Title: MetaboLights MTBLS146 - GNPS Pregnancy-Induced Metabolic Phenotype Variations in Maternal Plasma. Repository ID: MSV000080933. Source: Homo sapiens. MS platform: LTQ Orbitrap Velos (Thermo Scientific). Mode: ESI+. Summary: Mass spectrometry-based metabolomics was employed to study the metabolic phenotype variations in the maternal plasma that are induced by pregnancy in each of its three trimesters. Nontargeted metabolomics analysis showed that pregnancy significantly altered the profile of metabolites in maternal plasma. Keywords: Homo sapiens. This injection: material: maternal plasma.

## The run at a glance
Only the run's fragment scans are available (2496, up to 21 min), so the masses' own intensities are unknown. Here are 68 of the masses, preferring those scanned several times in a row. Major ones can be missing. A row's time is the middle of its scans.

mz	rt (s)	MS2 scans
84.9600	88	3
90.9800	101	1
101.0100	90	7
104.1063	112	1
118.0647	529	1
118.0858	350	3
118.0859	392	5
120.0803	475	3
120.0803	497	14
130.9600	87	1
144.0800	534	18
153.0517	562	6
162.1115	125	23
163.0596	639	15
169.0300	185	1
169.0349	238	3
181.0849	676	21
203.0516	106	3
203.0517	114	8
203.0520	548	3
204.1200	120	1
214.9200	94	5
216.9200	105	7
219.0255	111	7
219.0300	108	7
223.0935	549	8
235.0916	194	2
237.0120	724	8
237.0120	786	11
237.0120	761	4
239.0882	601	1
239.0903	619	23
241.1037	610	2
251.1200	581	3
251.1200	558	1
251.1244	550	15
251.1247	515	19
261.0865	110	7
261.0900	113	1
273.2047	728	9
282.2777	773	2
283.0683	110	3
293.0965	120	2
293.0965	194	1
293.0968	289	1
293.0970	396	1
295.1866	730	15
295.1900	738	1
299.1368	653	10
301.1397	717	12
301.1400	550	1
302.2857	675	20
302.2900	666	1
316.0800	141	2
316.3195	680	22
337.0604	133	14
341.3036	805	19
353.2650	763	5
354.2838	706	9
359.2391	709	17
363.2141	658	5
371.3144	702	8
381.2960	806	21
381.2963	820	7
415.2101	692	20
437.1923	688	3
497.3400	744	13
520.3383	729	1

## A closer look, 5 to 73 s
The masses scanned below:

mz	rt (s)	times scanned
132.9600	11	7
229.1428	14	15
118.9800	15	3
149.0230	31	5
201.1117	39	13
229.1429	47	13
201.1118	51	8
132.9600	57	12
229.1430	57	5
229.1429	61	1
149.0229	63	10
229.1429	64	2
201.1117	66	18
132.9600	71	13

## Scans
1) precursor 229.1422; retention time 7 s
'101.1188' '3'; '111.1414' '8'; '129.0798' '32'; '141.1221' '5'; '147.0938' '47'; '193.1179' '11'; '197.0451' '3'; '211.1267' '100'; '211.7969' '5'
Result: Ion formula probably C12H21O4+. This scan alone may not settle the call. Much of the strong signal is not assigned to this ion.

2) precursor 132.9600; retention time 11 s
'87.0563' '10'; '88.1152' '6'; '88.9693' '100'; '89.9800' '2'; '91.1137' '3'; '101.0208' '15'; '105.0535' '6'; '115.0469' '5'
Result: Reads as inorganic or metal-containing ion. This scan alone may not settle the call. Estimated probability 0.78.

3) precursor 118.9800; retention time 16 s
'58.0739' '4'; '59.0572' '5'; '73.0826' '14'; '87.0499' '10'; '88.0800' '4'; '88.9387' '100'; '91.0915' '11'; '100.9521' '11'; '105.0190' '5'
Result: Reads as inorganic or metal-containing ion. This scan alone may not settle the call. Estimated probability 0.78.

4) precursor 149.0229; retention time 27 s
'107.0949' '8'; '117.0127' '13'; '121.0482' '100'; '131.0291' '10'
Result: Ion formula probably C8H5O3+. This scan alone may not settle the call. Much of the strong signal is not assigned to this ion.

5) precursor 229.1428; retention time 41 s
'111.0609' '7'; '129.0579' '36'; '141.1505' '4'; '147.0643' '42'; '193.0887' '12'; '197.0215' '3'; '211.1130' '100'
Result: Ion formula probably C12H21O4+. This scan alone may not settle the call. Much of the strong signal is not assigned to this ion.

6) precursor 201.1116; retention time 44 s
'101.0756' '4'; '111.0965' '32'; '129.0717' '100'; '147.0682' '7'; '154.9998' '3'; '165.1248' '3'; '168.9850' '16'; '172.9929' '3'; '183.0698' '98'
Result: Ion formula probably C10H17O4+. This scan alone may not settle the call. Much of the strong signal is not assigned to this ion.

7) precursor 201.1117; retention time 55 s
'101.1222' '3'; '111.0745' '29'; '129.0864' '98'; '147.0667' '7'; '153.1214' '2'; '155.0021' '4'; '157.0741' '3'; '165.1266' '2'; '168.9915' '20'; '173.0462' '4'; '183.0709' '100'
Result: Ion formula probably C10H17O4+. This scan alone may not settle the call. Much of the strong signal is not assigned to this ion.

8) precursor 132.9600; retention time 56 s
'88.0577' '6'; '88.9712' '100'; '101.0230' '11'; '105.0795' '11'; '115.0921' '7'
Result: Reads as inorganic or metal-containing ion. This scan alone may not settle the call. Estimated probability 0.78.

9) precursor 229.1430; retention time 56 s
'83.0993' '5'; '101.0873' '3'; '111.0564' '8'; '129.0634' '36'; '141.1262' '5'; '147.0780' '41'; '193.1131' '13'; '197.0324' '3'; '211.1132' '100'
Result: Ion formula probably C12H21O4+. This scan alone may not settle the call. Much of the strong signal is not assigned to this ion.

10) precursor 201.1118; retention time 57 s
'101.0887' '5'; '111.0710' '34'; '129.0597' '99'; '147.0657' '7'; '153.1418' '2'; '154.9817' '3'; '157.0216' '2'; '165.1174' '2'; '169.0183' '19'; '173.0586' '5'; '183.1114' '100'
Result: Ion formula probably C10H17O4+. This scan alone may not settle the call. Much of the strong signal is not assigned to this ion.

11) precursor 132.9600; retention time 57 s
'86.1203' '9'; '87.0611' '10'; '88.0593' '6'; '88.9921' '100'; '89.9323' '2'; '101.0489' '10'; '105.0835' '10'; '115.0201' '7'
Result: Reads as inorganic or metal-containing ion. This scan alone may not settle the call. Estimated probability 0.78.

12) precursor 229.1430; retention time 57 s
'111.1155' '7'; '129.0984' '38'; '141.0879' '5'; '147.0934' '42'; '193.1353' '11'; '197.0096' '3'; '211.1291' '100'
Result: Ion formula probably C12H21O4+. This scan alone may not settle the call.

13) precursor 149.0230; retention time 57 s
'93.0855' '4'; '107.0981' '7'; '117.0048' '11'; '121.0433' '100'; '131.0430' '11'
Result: Ion formula probably C8H5O3+. This scan alone may not settle the call. Much of the strong signal is not assigned to this ion.

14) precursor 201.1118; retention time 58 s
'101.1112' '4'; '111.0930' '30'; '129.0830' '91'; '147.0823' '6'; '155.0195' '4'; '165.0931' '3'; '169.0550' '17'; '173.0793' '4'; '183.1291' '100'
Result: Ion formula probably C10H17O4+. This scan alone may not settle the call. Much of the strong signal is not assigned to this ion.

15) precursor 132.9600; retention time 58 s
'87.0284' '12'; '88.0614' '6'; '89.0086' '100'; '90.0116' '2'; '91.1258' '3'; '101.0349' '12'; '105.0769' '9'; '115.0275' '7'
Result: Reads as inorganic or metal-containing ion. This scan alone may not settle the call. Estimated probability 0.78.

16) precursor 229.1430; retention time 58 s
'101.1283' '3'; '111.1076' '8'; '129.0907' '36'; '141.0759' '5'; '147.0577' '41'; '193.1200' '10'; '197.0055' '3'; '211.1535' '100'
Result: The ion is C12H21O4+. This scan alone may not settle the call. Much of the strong signal is not assigned to this ion.

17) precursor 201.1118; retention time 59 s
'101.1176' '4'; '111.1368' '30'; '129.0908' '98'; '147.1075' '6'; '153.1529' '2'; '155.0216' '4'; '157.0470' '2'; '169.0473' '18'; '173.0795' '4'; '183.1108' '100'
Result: Ion formula probably C10H17O4+. This scan alone may not settle the call. Much of the strong signal is not assigned to this ion.

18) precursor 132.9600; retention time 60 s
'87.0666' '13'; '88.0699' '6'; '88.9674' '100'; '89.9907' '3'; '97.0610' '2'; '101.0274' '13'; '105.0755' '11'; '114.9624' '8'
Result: Reads as inorganic or metal-containing ion. This scan alone may not settle the call. Estimated probability 0.78.

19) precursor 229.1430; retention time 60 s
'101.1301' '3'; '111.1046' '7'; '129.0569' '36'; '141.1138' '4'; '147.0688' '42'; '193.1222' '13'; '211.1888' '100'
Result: The ion is C12H21O4+. This scan alone may not settle the call. Much of the strong signal is not assigned to this ion.

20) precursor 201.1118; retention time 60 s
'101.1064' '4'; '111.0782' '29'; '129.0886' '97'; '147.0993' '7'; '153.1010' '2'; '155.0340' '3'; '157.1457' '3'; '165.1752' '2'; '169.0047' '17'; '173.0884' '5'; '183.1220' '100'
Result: Ion formula probably C10H17O4+. This scan alone may not settle the call. Much of the strong signal is not assigned to this ion.

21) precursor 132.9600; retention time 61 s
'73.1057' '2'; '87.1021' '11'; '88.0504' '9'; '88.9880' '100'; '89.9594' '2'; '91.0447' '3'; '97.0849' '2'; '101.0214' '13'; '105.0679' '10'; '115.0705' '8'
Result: Reads as inorganic or metal-containing ion. This scan alone may not settle the call. Estimated probability 0.78.

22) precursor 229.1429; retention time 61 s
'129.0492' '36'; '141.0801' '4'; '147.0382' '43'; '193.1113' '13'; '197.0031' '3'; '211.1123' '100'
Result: Ion formula probably C12H21O4+. This scan alone may not settle the call. Much of the strong signal is not assigned to this ion.

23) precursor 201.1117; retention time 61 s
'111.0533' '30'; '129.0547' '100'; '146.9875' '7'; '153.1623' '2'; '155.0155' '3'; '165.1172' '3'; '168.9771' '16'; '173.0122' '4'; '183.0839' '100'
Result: Ion formula probably C10H17O4+. This scan alone may not settle the call. Much of the strong signal is not assigned to this ion.

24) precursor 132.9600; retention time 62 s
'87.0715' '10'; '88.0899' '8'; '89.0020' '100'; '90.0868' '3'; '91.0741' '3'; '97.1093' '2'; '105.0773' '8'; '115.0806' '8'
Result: Reads as inorganic or metal-containing ion. This scan alone may not settle the call. Estimated probability 0.78.

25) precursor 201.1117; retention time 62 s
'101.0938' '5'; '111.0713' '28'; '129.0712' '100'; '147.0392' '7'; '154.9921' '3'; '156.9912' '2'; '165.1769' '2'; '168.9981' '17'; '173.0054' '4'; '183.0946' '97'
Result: Ion formula probably C10H17O4+. This scan alone may not settle the call. Much of the strong signal is not assigned to this ion.

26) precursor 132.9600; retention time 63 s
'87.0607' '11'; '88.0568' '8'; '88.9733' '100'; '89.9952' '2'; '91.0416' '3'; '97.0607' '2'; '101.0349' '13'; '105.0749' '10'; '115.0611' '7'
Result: Reads as inorganic or metal-containing ion. This scan alone may not settle the call. Estimated probability 0.78.

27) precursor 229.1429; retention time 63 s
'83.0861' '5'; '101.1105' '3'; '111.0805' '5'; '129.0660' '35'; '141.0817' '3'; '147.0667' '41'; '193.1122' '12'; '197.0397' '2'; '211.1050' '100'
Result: Ion formula probably C12H21O4+. This scan alone may not settle the call. Much of the strong signal is not assigned to this ion.

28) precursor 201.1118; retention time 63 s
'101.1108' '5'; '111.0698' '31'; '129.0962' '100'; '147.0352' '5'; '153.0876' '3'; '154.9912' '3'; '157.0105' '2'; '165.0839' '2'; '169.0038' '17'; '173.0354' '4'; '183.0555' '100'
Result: Ion formula probably C10H17O4+. This scan alone may not settle the call. Much of the strong signal is not assigned to this ion.

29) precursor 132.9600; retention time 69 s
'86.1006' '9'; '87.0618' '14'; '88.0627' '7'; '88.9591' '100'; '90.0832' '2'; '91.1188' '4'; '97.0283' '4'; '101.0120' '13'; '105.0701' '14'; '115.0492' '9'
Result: Reads as inorganic or metal-containing ion. This scan alone may not settle the call. Estimated probability 0.78.

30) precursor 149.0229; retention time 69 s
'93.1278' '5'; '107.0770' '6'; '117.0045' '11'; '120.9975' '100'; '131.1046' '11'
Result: Ion formula probably C8H5O3+. This scan alone may not settle the call. Much of the strong signal is not assigned to this ion.

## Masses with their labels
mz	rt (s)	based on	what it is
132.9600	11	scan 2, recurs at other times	probably an inorganic or metal-containing ion (perhaps background, or a peak's tail)
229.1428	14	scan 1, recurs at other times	tentatively C12H21O4+ (the spectrum may be mixed) (perhaps background, or a peak's tail)
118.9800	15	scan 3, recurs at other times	probably an inorganic or metal-containing ion (perhaps background, or a peak's tail)
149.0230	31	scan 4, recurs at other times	tentatively C8H5O3+ (the spectrum may be mixed) (perhaps background, or a peak's tail)
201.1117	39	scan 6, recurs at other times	tentatively C10H17O4+ (the spectrum may be mixed) (perhaps background, or a peak's tail)
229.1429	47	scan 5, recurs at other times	tentatively C12H21O4+ (the spectrum may be mixed) (perhaps background, or a peak's tail)
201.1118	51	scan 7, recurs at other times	tentatively C10H17O4+ (the spectrum may be mixed) (perhaps background, or a peak's tail)
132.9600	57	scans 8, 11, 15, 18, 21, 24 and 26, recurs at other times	probably an inorganic or metal-containing ion (perhaps background, or a peak's tail)
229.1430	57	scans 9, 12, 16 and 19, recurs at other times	tentatively C12H21O4+ (the spectrum may be mixed) (perhaps background, or a peak's tail)
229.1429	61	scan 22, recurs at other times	tentatively C12H21O4+ (the spectrum may be mixed) (perhaps background, or a peak's tail)
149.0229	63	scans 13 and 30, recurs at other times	tentatively C8H5O3+ (the spectrum may be mixed) (perhaps background, or a peak's tail)
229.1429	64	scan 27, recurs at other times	tentatively C12H21O4+ (the spectrum may be mixed) (perhaps background, or a peak's tail)
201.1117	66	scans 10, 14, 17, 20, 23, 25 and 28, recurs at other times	tentatively C10H17O4+ (the spectrum may be mixed) (perhaps background, or a peak's tail)
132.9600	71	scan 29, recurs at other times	probably an inorganic or metal-containing ion (perhaps background, or a peak's tail)